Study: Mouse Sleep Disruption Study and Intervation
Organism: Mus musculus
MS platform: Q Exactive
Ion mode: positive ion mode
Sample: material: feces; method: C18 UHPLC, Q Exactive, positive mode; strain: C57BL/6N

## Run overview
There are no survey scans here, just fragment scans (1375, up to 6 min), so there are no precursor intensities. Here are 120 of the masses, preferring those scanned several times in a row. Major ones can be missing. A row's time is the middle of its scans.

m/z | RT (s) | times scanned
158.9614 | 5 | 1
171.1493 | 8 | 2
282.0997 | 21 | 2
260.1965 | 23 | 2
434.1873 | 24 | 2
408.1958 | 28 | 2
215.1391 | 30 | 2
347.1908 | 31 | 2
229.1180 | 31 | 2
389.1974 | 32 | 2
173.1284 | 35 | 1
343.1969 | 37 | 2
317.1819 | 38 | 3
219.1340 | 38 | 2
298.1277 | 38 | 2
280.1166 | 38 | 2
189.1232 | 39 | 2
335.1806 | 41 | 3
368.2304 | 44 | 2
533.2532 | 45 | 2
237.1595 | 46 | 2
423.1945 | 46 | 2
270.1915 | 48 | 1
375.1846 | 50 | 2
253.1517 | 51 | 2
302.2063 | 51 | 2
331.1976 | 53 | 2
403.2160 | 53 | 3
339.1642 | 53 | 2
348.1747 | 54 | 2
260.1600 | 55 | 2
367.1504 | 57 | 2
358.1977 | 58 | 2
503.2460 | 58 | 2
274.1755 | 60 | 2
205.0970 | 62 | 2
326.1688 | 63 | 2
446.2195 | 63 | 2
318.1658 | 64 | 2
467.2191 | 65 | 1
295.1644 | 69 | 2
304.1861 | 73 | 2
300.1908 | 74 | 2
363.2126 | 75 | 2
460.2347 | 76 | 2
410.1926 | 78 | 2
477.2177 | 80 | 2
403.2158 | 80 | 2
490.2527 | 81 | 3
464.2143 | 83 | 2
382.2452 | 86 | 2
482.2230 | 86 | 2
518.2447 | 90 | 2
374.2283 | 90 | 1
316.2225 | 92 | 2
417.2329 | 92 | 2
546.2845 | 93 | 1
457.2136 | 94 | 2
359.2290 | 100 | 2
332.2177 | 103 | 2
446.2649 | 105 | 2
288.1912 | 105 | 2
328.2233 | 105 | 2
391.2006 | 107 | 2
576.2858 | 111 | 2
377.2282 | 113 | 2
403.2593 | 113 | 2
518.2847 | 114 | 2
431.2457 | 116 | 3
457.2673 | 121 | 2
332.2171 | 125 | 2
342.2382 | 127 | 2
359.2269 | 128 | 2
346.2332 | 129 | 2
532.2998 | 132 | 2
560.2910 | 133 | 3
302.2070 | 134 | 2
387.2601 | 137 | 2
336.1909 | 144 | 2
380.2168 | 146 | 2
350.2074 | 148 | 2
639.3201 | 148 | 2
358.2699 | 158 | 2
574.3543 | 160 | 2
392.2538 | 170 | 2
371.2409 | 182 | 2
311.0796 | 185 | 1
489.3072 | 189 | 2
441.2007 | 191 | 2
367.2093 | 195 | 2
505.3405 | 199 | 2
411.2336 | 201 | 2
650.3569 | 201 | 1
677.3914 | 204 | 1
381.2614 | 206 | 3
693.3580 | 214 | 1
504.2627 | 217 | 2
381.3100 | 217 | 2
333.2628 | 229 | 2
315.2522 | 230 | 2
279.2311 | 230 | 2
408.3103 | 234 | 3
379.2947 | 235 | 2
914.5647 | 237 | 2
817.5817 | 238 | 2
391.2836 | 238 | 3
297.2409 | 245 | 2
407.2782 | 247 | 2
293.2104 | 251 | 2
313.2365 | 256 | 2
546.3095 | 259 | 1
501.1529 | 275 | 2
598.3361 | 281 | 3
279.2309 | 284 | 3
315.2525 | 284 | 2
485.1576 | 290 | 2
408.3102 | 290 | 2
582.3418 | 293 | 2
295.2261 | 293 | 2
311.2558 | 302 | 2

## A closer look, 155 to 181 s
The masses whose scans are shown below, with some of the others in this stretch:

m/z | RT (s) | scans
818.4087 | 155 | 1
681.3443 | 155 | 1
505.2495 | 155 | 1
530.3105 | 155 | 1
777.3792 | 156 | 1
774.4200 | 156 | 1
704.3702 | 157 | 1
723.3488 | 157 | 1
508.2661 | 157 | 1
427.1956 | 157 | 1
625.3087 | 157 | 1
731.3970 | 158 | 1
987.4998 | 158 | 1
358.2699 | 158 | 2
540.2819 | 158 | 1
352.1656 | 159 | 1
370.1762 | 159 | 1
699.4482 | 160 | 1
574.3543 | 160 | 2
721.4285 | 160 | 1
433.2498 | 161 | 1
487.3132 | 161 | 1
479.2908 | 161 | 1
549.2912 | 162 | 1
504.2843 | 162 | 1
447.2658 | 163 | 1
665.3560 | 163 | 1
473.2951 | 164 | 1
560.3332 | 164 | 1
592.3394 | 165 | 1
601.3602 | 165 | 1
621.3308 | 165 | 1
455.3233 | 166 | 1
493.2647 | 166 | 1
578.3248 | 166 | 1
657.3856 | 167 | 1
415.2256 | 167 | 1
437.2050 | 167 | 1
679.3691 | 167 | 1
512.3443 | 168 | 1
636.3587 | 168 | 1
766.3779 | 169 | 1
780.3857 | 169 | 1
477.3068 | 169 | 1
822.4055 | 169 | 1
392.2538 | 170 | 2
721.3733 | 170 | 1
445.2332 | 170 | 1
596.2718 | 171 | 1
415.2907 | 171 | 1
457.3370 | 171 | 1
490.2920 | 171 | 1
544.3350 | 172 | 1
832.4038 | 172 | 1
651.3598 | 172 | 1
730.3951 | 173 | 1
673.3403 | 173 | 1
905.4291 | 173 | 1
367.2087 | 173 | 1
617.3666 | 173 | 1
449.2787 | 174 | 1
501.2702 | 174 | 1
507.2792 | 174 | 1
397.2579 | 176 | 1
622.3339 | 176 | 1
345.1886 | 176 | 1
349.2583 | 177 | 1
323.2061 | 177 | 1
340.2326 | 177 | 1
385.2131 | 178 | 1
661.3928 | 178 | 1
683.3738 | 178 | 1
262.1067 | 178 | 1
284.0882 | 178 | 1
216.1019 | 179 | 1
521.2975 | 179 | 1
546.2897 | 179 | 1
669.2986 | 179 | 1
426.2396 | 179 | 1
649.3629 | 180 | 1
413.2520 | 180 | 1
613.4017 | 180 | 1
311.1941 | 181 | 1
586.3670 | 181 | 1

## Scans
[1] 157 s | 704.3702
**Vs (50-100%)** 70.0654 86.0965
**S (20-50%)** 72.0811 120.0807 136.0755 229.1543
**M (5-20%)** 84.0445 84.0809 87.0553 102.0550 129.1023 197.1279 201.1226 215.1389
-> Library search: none. No formula scored well. Low-mass fragments fit 102.0550 C4H8NO2+, 87.0553 C3H7N2O+, 86.0965 C5H12N+, 84.0809 C5H10N+, 84.0445 C4H6NO+, 72.0811 C4H10N+, 70.0654 C4H8N+. Possible markers: 86.0965 (leucine or isoleucine immonium), 70.0654 (proline immonium).

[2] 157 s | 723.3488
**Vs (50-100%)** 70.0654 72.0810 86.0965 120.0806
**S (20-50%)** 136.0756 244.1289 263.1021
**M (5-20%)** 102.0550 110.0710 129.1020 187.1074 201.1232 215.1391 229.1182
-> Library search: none. No formula scored well. Low-mass fragments fit 110.0710 C5H8N3+, 102.0550 C4H8NO2+, 86.0965 C5H12N+, 72.0810 C4H10N+, 70.0654 C4H8N+. Possible markers: 86.0965 (leucine or isoleucine immonium), 70.0654 (proline immonium).

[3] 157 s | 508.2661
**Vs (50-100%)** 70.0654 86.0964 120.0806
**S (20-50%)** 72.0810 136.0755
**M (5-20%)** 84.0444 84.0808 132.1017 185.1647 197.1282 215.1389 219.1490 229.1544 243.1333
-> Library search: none. No formula scored well. Low-mass fragments fit 132.1017 C6H14NO2+, 86.0964 C5H12N+, 84.0808 C5H10N+, 84.0444 C4H6NO+, 72.0810 C4H10N+, 70.0654 C4H8N+. Possible markers: 86.0964 (leucine or isoleucine immonium), 70.0654 (proline immonium).

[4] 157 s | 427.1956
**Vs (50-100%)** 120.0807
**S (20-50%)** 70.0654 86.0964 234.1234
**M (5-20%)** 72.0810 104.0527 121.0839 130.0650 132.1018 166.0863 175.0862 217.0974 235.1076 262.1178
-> [M+H]+ of C22H26N4O5; probably Asn-Phe-Phe, NC(=O)CC(N)C(=O)NC(Cc1ccccc1)C(=O)NC(Cc1ccccc1)C(=O)O or a near isomer.
Fragment ions:
  70.0654 C4H8N+
  72.0810 C4H10N+
  86.0964 C5H12N+
  130.0650 C9H8N+
  132.1018 C6H14NO2+
  166.0863 C9H12NO2+
  175.0862 C10H11N2O+
  217.0974 C12H13N2O2+
  234.1234 C12H16N3O2+
  235.1076 C12H15N2O3+
  262.1178 C13H16N3O3+

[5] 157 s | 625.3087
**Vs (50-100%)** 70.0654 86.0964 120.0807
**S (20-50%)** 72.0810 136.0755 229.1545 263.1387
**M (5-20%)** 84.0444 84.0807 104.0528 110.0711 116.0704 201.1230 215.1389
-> Ion C29H45N4O11+, likely [M+H]+ of C29H44N4O11; structure open.
Fragment ions:
  70.0654 C4H8N+
  72.0810 C4H10N+
  84.0444 C4H6NO+
  84.0807 C5H10N+
  86.0964 C5H12N+
  110.0711 C5H8N3+
  116.0704 C5H10NO2+
  201.1230 C9H17N2O3+
  215.1389 C10H19N2O3+
  229.1545 C11H21N2O3+
  263.1387 C14H19N2O3+

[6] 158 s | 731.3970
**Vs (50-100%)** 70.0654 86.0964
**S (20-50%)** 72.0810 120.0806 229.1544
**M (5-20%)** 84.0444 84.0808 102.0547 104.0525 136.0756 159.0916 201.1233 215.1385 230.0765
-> Ion C36H55N6O10+, likely [2M+H]+ of C18H27N3O5; structure open. This ion alone may not settle the call.
Fragment ions:
  70.0654 C4H8N+
  72.0810 C4H10N+
  84.0444 C4H6NO+
  84.0808 C5H10N+
  86.0964 C5H12N+
  102.0547 C4H8NO2+
  159.0916 C10H11N2+
  201.1233 C9H17N2O3+
  215.1385 C10H19N2O3+
  229.1544 C11H21N2O3+
  230.0765 C8H12N3O5+

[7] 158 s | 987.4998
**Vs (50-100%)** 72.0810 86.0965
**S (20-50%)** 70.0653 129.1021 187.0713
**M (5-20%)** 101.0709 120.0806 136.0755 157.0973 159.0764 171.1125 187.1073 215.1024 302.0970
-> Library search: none. No formula scored well. Low-mass fragments fit 159.0764 C6H11N2O3+, 157.0973 C7H13N2O2+, 101.0709 C4H9N2O+, 86.0965 C5H12N+, 72.0810 C4H10N+, 70.0653 C4H8N+. Possible markers: 86.0965 (leucine or isoleucine immonium), 70.0653 (proline immonium).

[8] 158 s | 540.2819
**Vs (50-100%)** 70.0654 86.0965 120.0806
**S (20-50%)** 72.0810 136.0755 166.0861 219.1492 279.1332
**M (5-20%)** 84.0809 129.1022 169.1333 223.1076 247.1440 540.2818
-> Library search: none. No formula scored well. Low-mass fragments fit 86.0965 C5H12N+, 84.0809 C5H10N+, 72.0810 C4H10N+, 70.0654 C4H8N+. Possible markers: 86.0965 (leucine or isoleucine immonium), 70.0654 (proline immonium).

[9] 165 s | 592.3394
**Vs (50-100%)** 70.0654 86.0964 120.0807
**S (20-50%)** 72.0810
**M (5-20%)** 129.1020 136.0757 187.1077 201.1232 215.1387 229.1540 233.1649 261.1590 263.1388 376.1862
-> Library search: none. Formula candidates: C31H50N3O6S+ 0.10. Low-mass fragments fit 86.0964 C5H12N+, 72.0810 C4H10N+, 70.0654 C4H8N+. Possible markers: 86.0964 (leucine or isoleucine immonium), 70.0654 (proline immonium).

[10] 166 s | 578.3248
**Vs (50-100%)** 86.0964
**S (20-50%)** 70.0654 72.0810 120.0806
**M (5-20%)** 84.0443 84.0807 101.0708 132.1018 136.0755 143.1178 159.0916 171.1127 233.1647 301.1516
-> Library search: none. Formula candidates: C30H48N3O6S+ 0.17. Low-mass fragments fit 171.1127 C8H15N2O2+, 159.0916 C10H11N2+, 143.1178 C7H15N2O+, 132.1018 C6H14NO2+, 101.0708 C4H9N2O+, 86.0964 C5H12N+, 84.0807 C5H10N+, 84.0443 C4H6NO+, 72.0810 C4H10N+, 70.0654 C4H8N+. Possible markers: 86.0964 (leucine or isoleucine immonium), 70.0654 (proline immonium).

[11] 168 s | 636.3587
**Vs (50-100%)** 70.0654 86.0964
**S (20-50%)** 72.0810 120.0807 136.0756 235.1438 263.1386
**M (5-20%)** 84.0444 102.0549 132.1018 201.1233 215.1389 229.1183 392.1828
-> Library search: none. No formula scored well. Low-mass fragments fit 132.1018 C6H14NO2+, 102.0549 C4H8NO2+, 86.0964 C5H12N+, 84.0444 C4H6NO+, 72.0810 C4H10N+, 70.0654 C4H8N+. Possible markers: 86.0964 (leucine or isoleucine immonium), 70.0654 (proline immonium).

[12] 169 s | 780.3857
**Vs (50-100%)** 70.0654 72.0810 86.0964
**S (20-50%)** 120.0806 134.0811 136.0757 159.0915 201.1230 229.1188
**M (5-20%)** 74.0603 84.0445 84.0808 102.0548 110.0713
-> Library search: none. No formula scored well. Low-mass fragments fit 159.0915 C10H11N2+, 134.0811 C5H12NO3+, 102.0548 C4H8NO2+, 86.0964 C5H12N+, 84.0808 C5H10N+, 84.0445 C4H6NO+, 74.0603 C3H8NO+, 72.0810 C4H10N+, 70.0654 C4H8N+. Possible markers: 159.0915 (tryptophan immonium), 86.0964 (leucine or isoleucine immonium), 84.0445 (glutamate or glutamine fragment).

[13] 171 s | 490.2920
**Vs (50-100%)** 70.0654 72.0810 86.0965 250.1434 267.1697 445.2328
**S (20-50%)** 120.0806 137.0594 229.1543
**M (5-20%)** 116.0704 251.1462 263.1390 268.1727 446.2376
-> Ion formula probably C26H40N3O6+.
Fragment ions:
  70.0654 C4H8N+
  72.0810 C4H10N+
  86.0965 C5H12N+
  116.0704 C5H10NO2+
  137.0594 C8H9O2+
  229.1543 C11H21N2O3+
  250.1434 C14H20NO3+
  263.1390 C14H19N2O3+
  267.1697 C14H23N2O3+
  445.2328 C24H33N2O6+ loss of C2H7N

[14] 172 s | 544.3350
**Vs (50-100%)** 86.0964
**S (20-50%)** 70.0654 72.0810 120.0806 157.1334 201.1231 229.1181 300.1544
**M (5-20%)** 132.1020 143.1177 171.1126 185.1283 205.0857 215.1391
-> Ion formula probably C25H46N5O8+.
Fragment ions:
  70.0654 C4H8N+
  72.0810 C4H10N+
  86.0964 C5H12N+
  132.1020 C6H14NO2+
  143.1177 C7H15N2O+
  157.1334 C8H17N2O+
  171.1126 C8H15N2O2+
  185.1283 C9H17N2O2+
  201.1231 C9H17N2O3+
  205.0857 C12H13O3+
  215.1391 C10H19N2O3+
  229.1181 C10H17N2O4+
  300.1544 C13H22N3O5+

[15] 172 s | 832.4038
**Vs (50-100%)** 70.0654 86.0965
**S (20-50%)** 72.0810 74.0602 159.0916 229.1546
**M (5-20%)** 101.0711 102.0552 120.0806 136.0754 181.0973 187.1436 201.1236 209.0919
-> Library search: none. No formula scored well. Low-mass fragments fit 159.0916 C10H11N2+, 102.0552 C4H8NO2+, 101.0711 C4H9N2O+, 86.0965 C5H12N+, 74.0602 C3H8NO+, 72.0810 C4H10N+, 70.0654 C4H8N+. Possible markers: 159.0916 (tryptophan immonium), 86.0965 (leucine or isoleucine immonium), 70.0654 (proline immonium).

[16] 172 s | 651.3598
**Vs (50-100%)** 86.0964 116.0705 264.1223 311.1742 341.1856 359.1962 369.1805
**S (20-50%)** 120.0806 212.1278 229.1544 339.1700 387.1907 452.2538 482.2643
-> Ion formula probably C32H51N4O10+.
Fragment ions:
  86.0964 C5H12N+
  116.0705 C5H10NO2+
  212.1278 C11H18NO3+
  229.1544 C11H21N2O3+
  264.1223 C14H18NO4+
  311.1742 C19H23N2O2+
  339.1700 C20H23N2O3+
  341.1856 C20H25N2O3+
  359.1962 C20H27N2O4+
  369.1805 C21H25N2O4+
  387.1907 C21H27N2O5+
  452.2538 C28H36O5+•
  482.2643 C29H38O6+•

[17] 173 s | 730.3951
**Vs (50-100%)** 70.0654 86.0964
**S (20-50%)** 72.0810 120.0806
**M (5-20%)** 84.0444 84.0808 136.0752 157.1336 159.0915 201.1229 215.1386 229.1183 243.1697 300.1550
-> Ion formula probably C35H53N8O9+. What was isolated is the M+1 isotope of that ion.

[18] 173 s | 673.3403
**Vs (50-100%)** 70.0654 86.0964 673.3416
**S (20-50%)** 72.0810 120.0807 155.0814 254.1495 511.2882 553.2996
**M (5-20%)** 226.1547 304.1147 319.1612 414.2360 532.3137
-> Ion formula probably C32H50N4NaO10+.
Fragment ions:
  70.0654 C4H8N+
  72.0810 C4H10N+
  86.0964 C5H12N+
  155.0814 C7H11N2O2+
  226.1547 C11H20N3O2+
  254.1495 C12H20N3O3+
  414.2360 C21H33N3NaO4+
  511.2882 C26H40N4NaO5+
  673.3416 C32H50N4NaO10+ precursor

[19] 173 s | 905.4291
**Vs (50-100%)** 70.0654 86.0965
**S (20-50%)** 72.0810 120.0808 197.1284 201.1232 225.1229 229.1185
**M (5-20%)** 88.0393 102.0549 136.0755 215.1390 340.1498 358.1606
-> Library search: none. No formula scored well. Low-mass fragments fit 102.0549 C4H8NO2+, 88.0393 C3H6NO2+, 86.0965 C5H12N+, 72.0810 C4H10N+, 70.0654 C4H8N+. Possible markers: 86.0965 (leucine or isoleucine immonium), 70.0654 (proline immonium).

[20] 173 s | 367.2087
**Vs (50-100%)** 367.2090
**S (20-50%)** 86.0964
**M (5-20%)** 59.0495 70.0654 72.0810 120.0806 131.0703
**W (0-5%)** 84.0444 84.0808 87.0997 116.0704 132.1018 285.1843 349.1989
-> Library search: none. No formula scored well. Neutral losses: H2O to 349.1989. Low-mass fragments fit 132.1018 C6H14NO2+, 131.0703 C6H11O3+, 116.0704 C5H10NO2+, 86.0964 C5H12N+, 84.0808 C5H10N+, 84.0444 C4H6NO+, 72.0810 C4H10N+, 70.0654 C4H8N+, 59.0495 C3H7O+. Possible markers: 86.0964 (leucine or isoleucine immonium), 70.0654 (proline immonium).

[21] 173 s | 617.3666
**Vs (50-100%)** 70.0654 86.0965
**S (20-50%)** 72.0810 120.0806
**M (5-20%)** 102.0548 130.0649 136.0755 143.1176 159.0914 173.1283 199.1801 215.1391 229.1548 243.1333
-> Ion C31H49N6O7+, likely [M+H]+ of C31H48N6O7; structure open. A better scan would help confirm this.
Fragment ions:
  70.0654 C4H8N+
  72.0810 C4H10N+
  86.0965 C5H12N+
  102.0548 C4H8NO2+
  130.0649 C9H8N+
  143.1176 C7H15N2O+
  159.0914 C10H11N2+
  173.1283 C8H17N2O2+
  199.1801 C11H23N2O+
  215.1391 C10H19N2O3+
  229.1548 C11H21N2O3+
  243.1333 C11H19N2O4+

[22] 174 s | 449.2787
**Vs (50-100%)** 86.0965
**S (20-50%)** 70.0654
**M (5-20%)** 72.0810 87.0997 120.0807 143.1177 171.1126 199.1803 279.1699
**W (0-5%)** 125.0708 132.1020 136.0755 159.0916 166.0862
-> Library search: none. Formula candidates: C28H37N2O3+ 0.50. The first would be C28H36N2O3 as [M+H]+. If C28H37N2O3+: fragments: 279.1699 C15H23N2O3+, 199.1803 C11H23N2O+, 171.1126 C8H15N2O2+, 166.0862 C9H12NO2+, 159.0916 C10H11N2+, 143.1177 C7H15N2O+, 86.0965 C5H12N+, 72.0810 C4H10N+, 70.0654 C4H8N+.

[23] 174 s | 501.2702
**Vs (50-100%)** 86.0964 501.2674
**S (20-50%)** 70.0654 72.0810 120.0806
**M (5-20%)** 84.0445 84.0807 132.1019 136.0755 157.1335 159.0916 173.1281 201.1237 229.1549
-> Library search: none. No formula scored well. Low-mass fragments fit 159.0916 C10H11N2+, 157.1335 C8H17N2O+, 132.1019 C6H14NO2+, 86.0964 C5H12N+, 84.0807 C5H10N+, 84.0445 C4H6NO+, 72.0810 C4H10N+, 70.0654 C4H8N+. Possible markers: 86.0964 (leucine or isoleucine immonium), 70.0654 (proline immonium).

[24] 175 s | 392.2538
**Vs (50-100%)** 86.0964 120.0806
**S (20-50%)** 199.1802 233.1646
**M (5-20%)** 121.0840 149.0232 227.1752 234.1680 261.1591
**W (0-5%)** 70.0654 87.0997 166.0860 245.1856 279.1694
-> Ion C21H34N3O4+, likely [M+H]+ of C21H33N3O4; structure open.
Possible structures for C21H33N3O4 [M+H]+ (probability):
  Leu-Leu-Phe, CC(C)CC(N)C(=O)NC(CC(C)C)C(=O)NC(Cc1ccccc1)C(=O)O (0.14)
  Ile-Leu-Phe, CCC(C)C(N)C(=O)NC(CC(C)C)C(=O)NC(Cc1ccccc1)C(=O)O (0.05)
  Ile-Ile-Phe, CCC(C)C(N)C(=O)NC(C(=O)NC(Cc1ccccc1)C(=O)O)C(C)CC (0.04)
  Leu-Ile-Phe, CCC(C)C(NC(=O)C(N)CC(C)C)C(=O)NC(Cc1ccccc1)C(=O)O (0.03)
  not listed (0.74)
Fragment ions:
  86.0964 C5H12N+
  149.0232 C8H5O3+
  199.1802 C11H23N2O+
  227.1752 C12H23N2O2+
  233.1646 C14H21N2O+
  261.1591 C15H21N2O2+
  279.1694 C15H23N2O3+

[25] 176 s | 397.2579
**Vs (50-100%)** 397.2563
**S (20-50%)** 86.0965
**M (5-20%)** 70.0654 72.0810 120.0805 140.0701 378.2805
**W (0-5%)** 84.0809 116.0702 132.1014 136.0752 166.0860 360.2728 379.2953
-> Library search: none. No formula scored well. Low-mass fragments fit 116.0702 C5H10NO2+, 86.0965 C5H12N+, 84.0809 C5H10N+, 72.0810 C4H10N+, 70.0654 C4H8N+. Possible markers: 86.0965 (leucine or isoleucine immonium), 70.0654 (proline immonium).

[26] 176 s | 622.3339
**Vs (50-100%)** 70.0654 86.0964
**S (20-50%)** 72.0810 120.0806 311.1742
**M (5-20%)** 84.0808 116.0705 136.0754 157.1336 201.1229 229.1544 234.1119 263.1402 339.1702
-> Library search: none. No formula scored well. Low-mass fragments fit 157.1336 C8H17N2O+, 116.0705 C5H10NO2+, 86.0964 C5H12N+, 84.0808 C5H10N+, 72.0810 C4H10N+, 70.0654 C4H8N+. Possible markers: 86.0964 (leucine or isoleucine immonium), 70.0654 (proline immonium).

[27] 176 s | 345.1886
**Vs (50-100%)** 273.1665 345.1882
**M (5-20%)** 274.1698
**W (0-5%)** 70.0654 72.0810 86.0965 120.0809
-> Ion C15H30NaO7+, likely [M+Na]+ of C15H30O7; structure open. A better scan would help confirm this.
Possible structures for C15H30O7 [M+Na]+ (probability):
  CCCCOCCOCCOCCOCCOCCC(=O)O (0.35)
  CC(O)COC(C)COC(C)COC(C)COCCC(=O)O (0.06)
  not listed (0.59)
Fragment ions:
  273.1665 C12H26NaO5+ loss of C3H4O2
  345.1882 C15H30NaO7+ precursor

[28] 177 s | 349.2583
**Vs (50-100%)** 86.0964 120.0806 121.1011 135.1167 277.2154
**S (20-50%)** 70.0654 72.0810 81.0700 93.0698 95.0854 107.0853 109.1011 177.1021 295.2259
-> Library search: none. Formula candidates: C19H33N4O2+ 0.09. Neutral losses: 3 H2O to 295.2259. Low-mass fragments fit 135.1167 C10H15+, 121.1011 C9H13+, 109.1011 C8H13+, 107.0853 C8H11+, 95.0854 C7H11+, 93.0698 C7H9+, 86.0964 C5H12N+, 81.0700 C6H9+, 72.0810 C4H10N+, 70.0654 C4H8N+. Possible markers: 86.0964 (leucine or isoleucine immonium), 70.0654 (proline immonium).

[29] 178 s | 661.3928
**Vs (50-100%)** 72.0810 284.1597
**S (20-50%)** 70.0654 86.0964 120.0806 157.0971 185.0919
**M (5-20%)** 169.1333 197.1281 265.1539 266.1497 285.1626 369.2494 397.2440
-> Ion formula probably C33H53N6O8+. A better scan would help confirm this.
Fragment ions:
  70.0654 C4H8N+
  72.0810 C4H10N+
  86.0964 C5H12N+
  157.0971 C7H13N2O2+
  169.1333 C9H17N2O+
  185.0919 C8H13N2O3+
  197.1281 C10H17N2O2+
  265.1539 C14H21N2O3+
  266.1497 C13H20N3O3+
  284.1597 C13H22N3O4+
  397.2440 C19H33N4O5+

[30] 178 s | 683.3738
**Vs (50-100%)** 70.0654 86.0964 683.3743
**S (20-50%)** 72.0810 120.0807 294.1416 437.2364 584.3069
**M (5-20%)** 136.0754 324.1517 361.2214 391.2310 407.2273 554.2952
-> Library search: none. No formula scored well. Low-mass fragments fit 86.0964 C5H12N+, 72.0810 C4H10N+, 70.0654 C4H8N+. Possible markers: 86.0964 (leucine or isoleucine immonium), 70.0654 (proline immonium).

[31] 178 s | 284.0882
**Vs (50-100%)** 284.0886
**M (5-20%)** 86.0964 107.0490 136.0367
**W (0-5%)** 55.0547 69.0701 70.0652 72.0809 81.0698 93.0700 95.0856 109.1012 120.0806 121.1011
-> Ion formula probably C14H15NNaO4+.
Fragment ions:
  55.0547 C4H7+
  69.0701 C5H9+
  70.0652 C4H8N+
  72.0809 C4H10N+
  81.0698 C6H9+
  93.0700 C7H9+
  95.0856 C7H11+
  107.0490 C7H7O+
  109.1012 C8H13+
  121.1011 C9H13+
  136.0367 C5H7NNaO2+
  284.0886 C14H15NNaO4+ precursor

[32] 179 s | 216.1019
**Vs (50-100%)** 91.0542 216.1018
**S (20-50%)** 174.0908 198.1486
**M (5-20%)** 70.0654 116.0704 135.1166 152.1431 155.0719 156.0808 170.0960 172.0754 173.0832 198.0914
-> The ion is C13H14NO2+. A better scan would help confirm this.
Fragment ions:
  70.0654 C4H8N+
  91.0542 C7H7+
  116.0704 C5H10NO2+
  155.0719 C11H9N+•
  156.0808 C11H10N+ loss of C2H4O2
  170.0960 C12H12N+ loss of CH2O2
  172.0754 C11H10NO+ loss of C2H4O
  173.0832 C11H11NO+•
  174.0908 C11H12NO+ loss of C2H2O
  198.0914 C13H12NO+ loss of H2O
  216.1018 C13H14NO2+ precursor

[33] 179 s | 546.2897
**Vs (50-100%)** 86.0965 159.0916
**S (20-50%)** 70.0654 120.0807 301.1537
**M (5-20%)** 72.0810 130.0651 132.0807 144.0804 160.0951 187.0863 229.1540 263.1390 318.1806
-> Ion C27H40N5O7+, likely [M+H]+ of C27H39N5O7; structure open. A better scan would help confirm this.
Fragment ions:
  70.0654 C4H8N+
  72.0810 C4H10N+
  86.0965 C5H12N+
  130.0651 C9H8N+
  132.0807 C9H10N+
  144.0804 C10H10N+
  159.0916 C10H11N2+
  187.0863 C11H11N2O+
  229.1540 C11H21N2O3+
  263.1390 C14H19N2O3+
  301.1537 C17H21N2O3+
  318.1806 C17H24N3O3+

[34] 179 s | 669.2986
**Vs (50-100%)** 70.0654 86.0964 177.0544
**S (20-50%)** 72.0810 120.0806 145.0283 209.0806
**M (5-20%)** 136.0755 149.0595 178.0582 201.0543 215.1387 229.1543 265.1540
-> Ion formula probably C35H45N2O11+. A better scan would help confirm this.
Fragment ions:
  70.0654 C4H8N+
  72.0810 C4H10N+
  86.0964 C5H12N+
  145.0283 C9H5O2+
  149.0595 C9H9O2+
  177.0544 C10H9O3+
  201.0543 C12H9O3+
  209.0806 C11H13O4+
  215.1387 C10H19N2O3+
  229.1543 C11H21N2O3+
  265.1540 C14H21N2O3+

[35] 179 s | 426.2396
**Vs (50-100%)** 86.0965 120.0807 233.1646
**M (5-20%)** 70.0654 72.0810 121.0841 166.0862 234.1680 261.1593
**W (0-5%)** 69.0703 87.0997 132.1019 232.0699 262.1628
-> Ion C24H32N3O4+, likely [M+H]+ of C24H31N3O4; structure open.
Possible structures for C24H31N3O4 [M+H]+ (probability):
  Phe-Leu-Phe, CC(C)CC(NC(=O)C(N)Cc1ccccc1)C(=O)NC(Cc1ccccc1)C(=O)O (0.25)
  Leu-Phe-Phe, CC(C)CC(N)C(=O)NC(Cc1ccccc1)C(=O)NC(Cc1ccccc1)C(=O)O (0.14)
  Phe-Phe-Leu, CC(C)CC(NC(=O)C(Cc1ccccc1)NC(=O)C(N)Cc1ccccc1)C(=O)O (0.04)
  Phe-Ile-Phe, CCC(C)C(NC(=O)C(N)Cc1ccccc1)C(=O)NC(Cc1ccccc1)C(=O)O (0.03)
  not listed (0.54)
Fragment ions:
  70.0654 C4H8N+
  72.0810 C4H10N+
  86.0965 C5H12N+
  166.0862 C9H12NO2+
  233.1646 C14H21N2O+
  261.1593 C15H21N2O2+

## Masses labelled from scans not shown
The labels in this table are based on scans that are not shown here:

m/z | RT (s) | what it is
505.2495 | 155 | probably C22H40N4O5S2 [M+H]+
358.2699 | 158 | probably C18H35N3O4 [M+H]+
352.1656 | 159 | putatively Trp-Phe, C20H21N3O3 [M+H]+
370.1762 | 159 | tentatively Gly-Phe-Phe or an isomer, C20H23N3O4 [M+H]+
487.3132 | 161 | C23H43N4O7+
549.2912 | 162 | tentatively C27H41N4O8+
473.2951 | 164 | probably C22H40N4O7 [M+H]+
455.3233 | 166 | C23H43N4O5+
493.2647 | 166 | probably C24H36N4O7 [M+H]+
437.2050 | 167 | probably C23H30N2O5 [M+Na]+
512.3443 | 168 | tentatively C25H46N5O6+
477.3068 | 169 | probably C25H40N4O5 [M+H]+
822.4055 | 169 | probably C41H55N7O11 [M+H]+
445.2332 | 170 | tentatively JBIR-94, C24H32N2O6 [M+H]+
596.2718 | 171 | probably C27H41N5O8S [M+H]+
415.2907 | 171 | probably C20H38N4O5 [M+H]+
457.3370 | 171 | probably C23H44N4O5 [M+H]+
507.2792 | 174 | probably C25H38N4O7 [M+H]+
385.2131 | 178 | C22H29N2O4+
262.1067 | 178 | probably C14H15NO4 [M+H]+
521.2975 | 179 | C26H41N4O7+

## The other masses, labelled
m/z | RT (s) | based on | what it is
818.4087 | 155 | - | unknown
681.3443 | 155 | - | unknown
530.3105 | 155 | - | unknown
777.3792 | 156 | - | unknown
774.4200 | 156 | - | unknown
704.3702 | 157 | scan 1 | unknown
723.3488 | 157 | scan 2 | unknown
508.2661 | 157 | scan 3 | unknown
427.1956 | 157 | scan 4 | likely Asn-Phe-Phe or an isomer, C22H26N4O5 [M+H]+
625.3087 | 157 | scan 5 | probably C29H44N4O11 [M+H]+
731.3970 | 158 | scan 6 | probably C18H27N3O5 [2M+H]+
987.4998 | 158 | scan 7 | unknown
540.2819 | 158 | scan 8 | unknown
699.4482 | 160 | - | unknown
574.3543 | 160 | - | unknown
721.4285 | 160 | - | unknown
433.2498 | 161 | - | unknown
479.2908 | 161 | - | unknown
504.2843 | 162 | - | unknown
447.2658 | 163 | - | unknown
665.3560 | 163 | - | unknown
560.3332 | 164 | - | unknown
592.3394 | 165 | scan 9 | unknown
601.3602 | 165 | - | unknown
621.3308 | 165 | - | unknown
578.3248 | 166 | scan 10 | unknown
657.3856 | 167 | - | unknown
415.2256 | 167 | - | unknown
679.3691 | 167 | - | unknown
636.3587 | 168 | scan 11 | unknown
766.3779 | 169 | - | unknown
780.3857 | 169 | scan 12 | unknown
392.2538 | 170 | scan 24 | probably C21H33N3O4 [M+H]+
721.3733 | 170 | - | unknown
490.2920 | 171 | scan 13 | tentatively C26H40N3O6+
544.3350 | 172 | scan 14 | tentatively C25H46N5O8+
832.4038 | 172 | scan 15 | unknown
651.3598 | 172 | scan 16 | tentatively C32H51N4O10+
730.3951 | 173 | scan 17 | perhaps an isotope peak of C35H53N8O9+
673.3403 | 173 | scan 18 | tentatively C32H50N4NaO10+
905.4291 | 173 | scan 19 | unknown
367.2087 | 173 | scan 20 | unknown
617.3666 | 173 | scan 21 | probably C31H48N6O7 [M+H]+
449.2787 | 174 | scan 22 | unknown
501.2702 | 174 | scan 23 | unknown
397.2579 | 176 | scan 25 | unknown
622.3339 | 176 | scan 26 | unknown
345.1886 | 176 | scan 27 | probably C15H30O7 [M+Na]+
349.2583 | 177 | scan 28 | unknown
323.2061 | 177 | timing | probably [M+H]+ of the molecule that gives 345.1886 (C15H30O7)
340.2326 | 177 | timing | probably [M+NH4]+ of the molecule that gives 345.1886 (C15H30O7)
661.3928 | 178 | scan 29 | tentatively C33H53N6O8+
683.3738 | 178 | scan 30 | unknown
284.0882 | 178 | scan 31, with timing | probably [M+Na]+ of the molecule that gives 262.1067 (C14H15NO4)
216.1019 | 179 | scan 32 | probably C13H14NO2+
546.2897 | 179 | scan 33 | probably C27H39N5O7 [M+H]+
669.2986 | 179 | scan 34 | tentatively C35H45N2O11+
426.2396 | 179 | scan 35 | probably C24H31N3O4 [M+H]+
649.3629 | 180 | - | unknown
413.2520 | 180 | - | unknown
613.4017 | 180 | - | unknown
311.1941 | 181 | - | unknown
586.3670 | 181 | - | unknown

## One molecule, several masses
- At 176 s, 3 masses probably come from one molecule, C15H30O7: 345.1886 [M+Na]+, 323.2061 [M+H]+ and 340.2326 [M+NH4]+.
- At 178 s, 2 masses probably come from one molecule, C14H15NO4: 262.1067 [M+H]+ and 284.0882 [M+Na]+.